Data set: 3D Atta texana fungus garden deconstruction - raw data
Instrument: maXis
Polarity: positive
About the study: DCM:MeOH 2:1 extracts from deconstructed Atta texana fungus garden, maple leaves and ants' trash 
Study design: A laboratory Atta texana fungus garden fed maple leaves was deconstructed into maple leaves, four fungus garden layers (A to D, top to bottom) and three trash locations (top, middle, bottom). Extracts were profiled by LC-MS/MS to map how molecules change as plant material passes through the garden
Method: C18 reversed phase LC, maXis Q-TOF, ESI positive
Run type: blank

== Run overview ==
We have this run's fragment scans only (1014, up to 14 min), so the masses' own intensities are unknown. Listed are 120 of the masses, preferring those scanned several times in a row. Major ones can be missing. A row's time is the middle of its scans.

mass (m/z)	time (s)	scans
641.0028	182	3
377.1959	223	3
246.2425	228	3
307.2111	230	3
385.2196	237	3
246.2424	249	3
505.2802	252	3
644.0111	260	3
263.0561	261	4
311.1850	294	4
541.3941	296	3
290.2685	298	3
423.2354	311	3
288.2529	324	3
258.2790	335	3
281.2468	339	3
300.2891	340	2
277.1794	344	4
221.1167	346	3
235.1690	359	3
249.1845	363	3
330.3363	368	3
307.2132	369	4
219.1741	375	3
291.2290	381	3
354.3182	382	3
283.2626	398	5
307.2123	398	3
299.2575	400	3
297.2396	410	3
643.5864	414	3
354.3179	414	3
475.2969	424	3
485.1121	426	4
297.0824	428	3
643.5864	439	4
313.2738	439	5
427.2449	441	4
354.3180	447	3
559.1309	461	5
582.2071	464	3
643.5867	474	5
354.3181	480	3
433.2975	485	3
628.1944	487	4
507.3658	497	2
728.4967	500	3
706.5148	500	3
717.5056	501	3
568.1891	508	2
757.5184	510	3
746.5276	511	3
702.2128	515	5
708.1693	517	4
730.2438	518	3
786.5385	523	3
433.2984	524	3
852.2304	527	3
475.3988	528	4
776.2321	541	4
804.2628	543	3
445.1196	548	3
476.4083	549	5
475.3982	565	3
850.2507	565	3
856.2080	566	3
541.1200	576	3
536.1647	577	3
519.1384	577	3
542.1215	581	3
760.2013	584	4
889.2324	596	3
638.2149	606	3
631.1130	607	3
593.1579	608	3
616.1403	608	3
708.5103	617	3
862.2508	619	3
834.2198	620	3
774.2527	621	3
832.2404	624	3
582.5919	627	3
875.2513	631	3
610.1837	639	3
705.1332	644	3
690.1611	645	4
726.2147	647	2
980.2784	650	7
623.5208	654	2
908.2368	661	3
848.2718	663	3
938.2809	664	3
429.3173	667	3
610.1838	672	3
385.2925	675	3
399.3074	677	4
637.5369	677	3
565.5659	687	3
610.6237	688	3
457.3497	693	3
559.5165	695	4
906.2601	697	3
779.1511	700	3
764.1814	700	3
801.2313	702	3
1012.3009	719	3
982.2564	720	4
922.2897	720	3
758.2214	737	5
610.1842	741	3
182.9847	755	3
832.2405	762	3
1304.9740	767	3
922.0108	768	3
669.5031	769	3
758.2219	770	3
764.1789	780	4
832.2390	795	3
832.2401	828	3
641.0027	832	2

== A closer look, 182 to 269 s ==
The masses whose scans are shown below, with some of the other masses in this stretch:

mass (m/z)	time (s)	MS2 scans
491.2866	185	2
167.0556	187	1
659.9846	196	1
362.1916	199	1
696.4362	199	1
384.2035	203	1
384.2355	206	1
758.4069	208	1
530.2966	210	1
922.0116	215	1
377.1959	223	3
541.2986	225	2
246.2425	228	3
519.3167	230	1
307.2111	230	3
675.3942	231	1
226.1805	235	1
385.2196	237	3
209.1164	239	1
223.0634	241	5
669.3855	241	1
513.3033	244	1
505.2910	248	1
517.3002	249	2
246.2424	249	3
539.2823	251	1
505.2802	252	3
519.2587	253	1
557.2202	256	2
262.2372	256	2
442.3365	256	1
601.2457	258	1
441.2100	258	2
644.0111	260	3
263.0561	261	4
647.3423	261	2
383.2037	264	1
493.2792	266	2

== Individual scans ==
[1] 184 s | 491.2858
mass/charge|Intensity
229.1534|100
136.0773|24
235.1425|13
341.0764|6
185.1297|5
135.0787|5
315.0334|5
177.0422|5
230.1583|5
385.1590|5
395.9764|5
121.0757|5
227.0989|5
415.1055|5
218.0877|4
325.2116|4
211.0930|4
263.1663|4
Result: Best ion formula, uncertain: C25H39N4O6+. A better scan would help confirm this. Confidence 0.86.
Chance of each structure for C25H38N4O6 [M+H]+:
tyrosyl-l-valyl-l-prolyl-l-leucine, CC(C)CC(NC(=O)C1CCCN1C(=O)C(NC(=O)C(N)Cc1ccc(O)cc1)C(C)C)C(=O)O: 0.16
other: 0.84
Fragment ions:
121.0757 C7H9N2+
211.0930 C6H15N2O6+
227.0989 C5H15N4O6+
229.1534 C11H21N2O3+
325.2116 C17H29N2O4+

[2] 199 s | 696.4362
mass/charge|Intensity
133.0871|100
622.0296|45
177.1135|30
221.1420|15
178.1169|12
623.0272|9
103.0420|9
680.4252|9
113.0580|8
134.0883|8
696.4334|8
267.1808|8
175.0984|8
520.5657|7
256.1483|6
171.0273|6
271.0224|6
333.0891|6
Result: Best ion formula, uncertain: C30H66NO16+.

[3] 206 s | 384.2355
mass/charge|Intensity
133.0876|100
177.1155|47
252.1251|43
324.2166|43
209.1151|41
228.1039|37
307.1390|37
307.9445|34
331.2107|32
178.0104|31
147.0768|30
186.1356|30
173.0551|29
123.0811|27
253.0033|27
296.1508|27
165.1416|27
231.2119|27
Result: Low-mass fragments fit 173.0551 C6H9N2O4+, 123.0811 C8H11O+.

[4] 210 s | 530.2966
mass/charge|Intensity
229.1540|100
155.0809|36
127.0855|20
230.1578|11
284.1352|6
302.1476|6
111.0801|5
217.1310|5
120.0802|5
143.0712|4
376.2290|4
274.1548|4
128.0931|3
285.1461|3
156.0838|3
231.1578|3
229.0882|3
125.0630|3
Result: Likely formula C27H39N5O6 ([M+H]+, ion C27H40N5O6+). Confidence 0.95. Likely class: Polypeptides.
Chance of each structure for C27H39N5O6 [M+H]+:
CCC(C)C(NC(=O)C1CCCN1C(=O)C(Cc1ccccc1)NC(=O)C1CCCN1C(=O)CN)C(=O)O: 0.49
CC(C)CC(NC(=O)C1CCCN1C(=O)C(Cc1ccccc1)NC(=O)C1CCCN1C(=O)CN)C(=O)O: 0.21
other: 0.30
Fragment ions:
111.0801 C7H11O+
120.0802 C8H10N+
155.0809 C7H11N2O2+
229.1540 C11H21N2O3+
284.1352 C11H18N5O4+

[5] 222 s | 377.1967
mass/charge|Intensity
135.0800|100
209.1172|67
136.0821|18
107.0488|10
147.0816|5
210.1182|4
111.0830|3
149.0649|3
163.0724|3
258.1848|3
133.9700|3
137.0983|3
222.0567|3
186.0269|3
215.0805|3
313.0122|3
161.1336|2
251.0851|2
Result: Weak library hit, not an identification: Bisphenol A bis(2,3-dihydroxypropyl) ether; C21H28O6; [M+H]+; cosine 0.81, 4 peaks.

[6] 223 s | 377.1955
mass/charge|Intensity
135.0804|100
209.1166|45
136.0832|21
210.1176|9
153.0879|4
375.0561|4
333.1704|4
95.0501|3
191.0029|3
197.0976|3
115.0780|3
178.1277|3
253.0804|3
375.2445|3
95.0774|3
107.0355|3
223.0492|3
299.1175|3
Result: Best ion formula, uncertain: C21H29O6+. This ion alone may not settle the call. Confidence 0.79.
Fragment ions:
135.0804 C9H11O+
209.1166 C12H17O3+

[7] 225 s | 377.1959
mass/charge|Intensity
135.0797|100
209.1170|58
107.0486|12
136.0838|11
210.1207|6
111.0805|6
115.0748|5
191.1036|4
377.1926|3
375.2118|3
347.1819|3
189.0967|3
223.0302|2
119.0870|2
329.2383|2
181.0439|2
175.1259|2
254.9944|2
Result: Likely Bisphenol A bis(2,3-dihydroxypropyl) ether, CC(C)(c1ccc(OCC(O)CO)cc1)c1ccc(OCC(O)CO)cc1 (C21H28O6, [M+H]+). Confidence 0.82.
Chance of each structure for C21H28O6 [M+H]+:
Bisphenol A bis(2,3-dihydroxypropyl) ether, CC(C)(c1ccc(OCC(O)CO)cc1)c1ccc(OCC(O)CO)cc1: 0.82
other: 0.18
Fragment ions:
107.0486 C7H7O+
111.0805 C7H11O+
115.0748 C6H11O2+
135.0797 C9H11O+
209.1170 C12H17O3+
377.1926 C21H29O6+ (precursor)

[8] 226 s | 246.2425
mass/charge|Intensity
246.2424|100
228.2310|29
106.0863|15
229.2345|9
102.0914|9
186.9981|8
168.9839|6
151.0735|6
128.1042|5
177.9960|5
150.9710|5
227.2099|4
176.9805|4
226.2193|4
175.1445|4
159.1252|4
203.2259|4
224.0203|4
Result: Composition C14H32NO2+; not identified further.

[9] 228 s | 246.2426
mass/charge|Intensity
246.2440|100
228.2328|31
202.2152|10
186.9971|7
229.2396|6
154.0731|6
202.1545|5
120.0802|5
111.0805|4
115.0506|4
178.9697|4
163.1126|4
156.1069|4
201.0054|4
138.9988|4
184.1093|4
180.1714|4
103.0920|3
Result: Composition C14H32NO2+; not identified further.

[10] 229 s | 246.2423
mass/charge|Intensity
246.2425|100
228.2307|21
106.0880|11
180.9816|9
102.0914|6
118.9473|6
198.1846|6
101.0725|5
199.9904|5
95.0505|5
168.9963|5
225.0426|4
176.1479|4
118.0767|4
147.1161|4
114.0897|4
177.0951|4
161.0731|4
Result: Best ion formula, uncertain: C14H32NO2+.

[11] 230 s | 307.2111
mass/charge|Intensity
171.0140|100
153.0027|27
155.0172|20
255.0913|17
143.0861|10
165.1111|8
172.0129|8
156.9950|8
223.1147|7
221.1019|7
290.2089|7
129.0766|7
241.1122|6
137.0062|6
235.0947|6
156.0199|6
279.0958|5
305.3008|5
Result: No annotation.

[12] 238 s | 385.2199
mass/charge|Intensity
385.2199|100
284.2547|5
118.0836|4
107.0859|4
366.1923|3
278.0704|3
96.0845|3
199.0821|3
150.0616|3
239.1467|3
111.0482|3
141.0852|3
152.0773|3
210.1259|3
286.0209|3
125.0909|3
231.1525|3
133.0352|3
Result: Best ion formula, uncertain: C20H33O7+. This ion alone may not settle the call.

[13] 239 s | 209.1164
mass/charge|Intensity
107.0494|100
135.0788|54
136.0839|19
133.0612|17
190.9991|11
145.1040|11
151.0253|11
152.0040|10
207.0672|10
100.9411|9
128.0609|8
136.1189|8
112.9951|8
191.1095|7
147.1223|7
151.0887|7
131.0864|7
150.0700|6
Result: Likely formula C12H16O3 ([M+H]+, ion C12H17O3+). Some main peaks are unassigned, so the spectrum may be mixed.

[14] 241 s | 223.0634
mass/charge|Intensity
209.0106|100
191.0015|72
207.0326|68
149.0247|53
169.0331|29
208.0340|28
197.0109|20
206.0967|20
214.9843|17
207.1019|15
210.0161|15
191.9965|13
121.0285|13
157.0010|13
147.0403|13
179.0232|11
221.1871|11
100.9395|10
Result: Neutral losses: 3 H2O to 169.0331.

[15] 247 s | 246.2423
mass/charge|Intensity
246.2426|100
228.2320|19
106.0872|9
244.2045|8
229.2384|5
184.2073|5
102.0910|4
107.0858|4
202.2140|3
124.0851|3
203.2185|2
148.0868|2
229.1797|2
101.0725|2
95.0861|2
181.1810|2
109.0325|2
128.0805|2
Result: Composition C14H32NO2+; not identified further.

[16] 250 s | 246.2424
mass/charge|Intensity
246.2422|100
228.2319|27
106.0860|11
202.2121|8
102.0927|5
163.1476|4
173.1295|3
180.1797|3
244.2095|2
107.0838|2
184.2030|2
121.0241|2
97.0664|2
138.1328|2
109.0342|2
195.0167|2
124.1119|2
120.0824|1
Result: Composition C14H32NO2+; not identified further. Confidence 0.99.
Fragment ions:
106.0860 C4H12NO2+
124.1119 C8H14N+
228.2319 C14H30NO+
246.2422 C14H32NO2+ (precursor)

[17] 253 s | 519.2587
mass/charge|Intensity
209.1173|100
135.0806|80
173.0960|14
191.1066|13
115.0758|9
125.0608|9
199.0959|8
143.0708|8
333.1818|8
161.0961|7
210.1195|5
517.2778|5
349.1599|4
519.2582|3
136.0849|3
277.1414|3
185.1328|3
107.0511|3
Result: Best ion formula, uncertain: C28H39O9+. Confidence 0.57.
Fragment ions:
115.0758 C6H11O2+
135.0806 C9H11O+
143.0708 C7H11O3+
161.0961 C11H13O+
173.0960 C12H13O+
191.1066 C12H15O2+
199.0959 C10H15O4+
209.1173 C12H17O3+
519.2582 C28H39O9+ (precursor)

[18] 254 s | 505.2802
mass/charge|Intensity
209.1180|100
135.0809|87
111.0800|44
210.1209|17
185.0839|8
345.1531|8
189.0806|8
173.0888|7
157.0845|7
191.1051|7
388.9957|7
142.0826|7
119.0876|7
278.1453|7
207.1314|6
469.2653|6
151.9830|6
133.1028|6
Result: Best ion formula, uncertain: C28H41O8+. A better scan would help confirm this. Confidence 0.58.
Fragment ions:
111.0800 C7H11O+
135.0809 C9H11O+
209.1180 C12H17O3+
345.1531 C16H25O8+

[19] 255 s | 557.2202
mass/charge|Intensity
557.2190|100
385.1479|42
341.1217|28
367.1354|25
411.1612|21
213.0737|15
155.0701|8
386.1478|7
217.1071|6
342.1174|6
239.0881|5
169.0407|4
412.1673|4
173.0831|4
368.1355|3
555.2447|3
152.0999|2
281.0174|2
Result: Likely formula C24H38O13 ([M+Na]+, ion C24H38NaO13+). Confidence 0.92.
Chance of each structure for C24H38O13 [M+Na]+:
O=C(O)CCCCC(=O)OCCOC(=O)CCCCC(=O)OCCOC(=O)CCCCC(=O)OCCO (in silico): 0.17
other: 0.83
Fragment ions:
155.0701 C8H11O3+
213.0737 C8H14NaO5+
217.1071 C10H17O5+
239.0881 C10H16NaO5+
367.1354 C16H24NaO8+
411.1612 C18H28NaO9+
557.2190 C24H38NaO13+ (precursor)

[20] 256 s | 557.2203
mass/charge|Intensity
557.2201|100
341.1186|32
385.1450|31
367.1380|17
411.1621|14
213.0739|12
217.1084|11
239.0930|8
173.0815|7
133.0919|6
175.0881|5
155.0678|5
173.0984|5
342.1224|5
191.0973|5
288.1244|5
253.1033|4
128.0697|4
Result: Likely formula C24H38O13 ([M+Na]+, ion C24H38NaO13+). A better scan would help confirm this. Confidence 0.92.
Chance of each structure for C24H38O13 [M+Na]+:
O=C(O)CCCCC(=O)OCCOC(=O)CCCCC(=O)OCCOC(=O)CCCCC(=O)OCCO (in silico): 0.15
other: 0.85
Fragment ions:
155.0678 C6H12NaO3+
173.0815 C8H13O4+
213.0739 C8H14NaO5+
253.1033 C11H18NaO5+
341.1186 C14H22NaO8+
367.1380 C18H23O8+
385.1450 C16H26NaO9+
411.1621 C18H28NaO9+
557.2201 C24H38NaO13+ (precursor)

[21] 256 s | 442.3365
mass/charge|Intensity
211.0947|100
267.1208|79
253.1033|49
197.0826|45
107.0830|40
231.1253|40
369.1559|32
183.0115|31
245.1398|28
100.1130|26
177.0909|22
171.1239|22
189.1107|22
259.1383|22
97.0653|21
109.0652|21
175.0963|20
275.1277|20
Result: Low-mass fragments fit 109.0652 C7H9O+, 97.0653 C6H9O+.

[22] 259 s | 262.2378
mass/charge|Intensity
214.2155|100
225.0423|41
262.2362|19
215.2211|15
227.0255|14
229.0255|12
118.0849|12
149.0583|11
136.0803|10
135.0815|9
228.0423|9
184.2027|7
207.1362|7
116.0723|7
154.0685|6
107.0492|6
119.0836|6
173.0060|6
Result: Best ion formula, uncertain: C14H32NO3+.

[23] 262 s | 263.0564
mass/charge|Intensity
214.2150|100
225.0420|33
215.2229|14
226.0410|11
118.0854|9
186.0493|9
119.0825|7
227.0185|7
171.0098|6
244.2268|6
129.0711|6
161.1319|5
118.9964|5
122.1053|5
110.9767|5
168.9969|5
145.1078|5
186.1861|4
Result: Unknown.

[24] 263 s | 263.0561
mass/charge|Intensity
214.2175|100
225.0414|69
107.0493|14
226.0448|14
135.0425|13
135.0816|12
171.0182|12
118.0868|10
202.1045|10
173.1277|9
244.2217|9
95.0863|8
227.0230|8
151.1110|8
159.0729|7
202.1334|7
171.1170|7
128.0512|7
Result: Low-mass fragments fit 118.0868 C5H12NO2+, 107.0493 C7H7O+.

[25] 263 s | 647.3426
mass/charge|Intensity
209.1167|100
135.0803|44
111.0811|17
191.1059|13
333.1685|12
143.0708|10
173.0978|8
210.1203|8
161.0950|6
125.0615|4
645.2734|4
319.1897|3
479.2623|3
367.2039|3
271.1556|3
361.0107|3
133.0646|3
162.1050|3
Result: Low-mass fragments fit 143.0708 C7H11O3+, 135.0803 C9H11O+, 111.0811 C7H11O+.

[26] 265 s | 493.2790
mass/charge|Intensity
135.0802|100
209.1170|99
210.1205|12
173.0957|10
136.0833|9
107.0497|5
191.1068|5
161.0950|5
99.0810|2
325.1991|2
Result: Composition C27H41O8+; not identified further. Confidence 1.00.
Fragment ions:
107.0497 C7H7O+
135.0802 C9H11O+
161.0950 C11H13O+
173.0957 C12H13O+
191.1068 C12H15O2+
209.1170 C12H17O3+

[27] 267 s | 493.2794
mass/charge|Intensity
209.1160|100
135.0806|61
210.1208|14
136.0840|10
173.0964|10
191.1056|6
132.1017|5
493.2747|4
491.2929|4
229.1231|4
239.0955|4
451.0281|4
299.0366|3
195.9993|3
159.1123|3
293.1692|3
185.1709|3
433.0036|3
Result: Likely formula C27H40O8 ([M+H]+, ion C27H41O8+). Confidence 0.93.
Fragment ions:
135.0806 C9H11O+
173.0964 C12H13O+
191.1056 C12H15O2+
209.1160 C12H17O3+
493.2747 C27H41O8+ (precursor)

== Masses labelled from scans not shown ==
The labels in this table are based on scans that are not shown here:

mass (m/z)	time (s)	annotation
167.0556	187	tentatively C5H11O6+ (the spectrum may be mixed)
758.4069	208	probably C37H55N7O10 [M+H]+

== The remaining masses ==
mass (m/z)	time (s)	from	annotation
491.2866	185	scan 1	tentatively C25H39N4O6+
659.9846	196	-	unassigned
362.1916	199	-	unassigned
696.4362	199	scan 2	tentatively C30H66NO16+
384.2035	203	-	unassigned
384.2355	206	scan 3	unassigned
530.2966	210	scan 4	probably C27H39N5O6 [M+H]+
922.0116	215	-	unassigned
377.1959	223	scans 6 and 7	likely Bisphenol A bis(2,3-dihydroxypropyl) ether, C21H28O6 [M+H]+, usually a lab contaminant
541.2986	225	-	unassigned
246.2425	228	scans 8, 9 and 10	probably C14H32NO2+
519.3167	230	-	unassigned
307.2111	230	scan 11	unassigned
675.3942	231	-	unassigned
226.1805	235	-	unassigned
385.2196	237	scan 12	tentatively C20H33O7+
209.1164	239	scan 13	probably C12H16O3 [M+H]+ (the spectrum may be mixed)
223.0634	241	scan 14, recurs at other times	unassigned (perhaps background, or a peak's tail)
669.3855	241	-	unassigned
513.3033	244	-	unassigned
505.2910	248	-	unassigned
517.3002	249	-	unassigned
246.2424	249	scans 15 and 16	probably C14H32NO2+
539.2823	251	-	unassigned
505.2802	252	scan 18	tentatively C28H41O8+
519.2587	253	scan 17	tentatively C28H39O9+
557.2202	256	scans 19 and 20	probably C24H38O13 [M+Na]+
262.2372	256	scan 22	tentatively C14H32NO3+
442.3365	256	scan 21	unassigned
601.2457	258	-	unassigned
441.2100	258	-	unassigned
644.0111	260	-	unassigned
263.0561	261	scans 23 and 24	unassigned
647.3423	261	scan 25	unassigned
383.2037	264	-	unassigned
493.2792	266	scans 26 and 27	probably C27H40O8 [M+H]+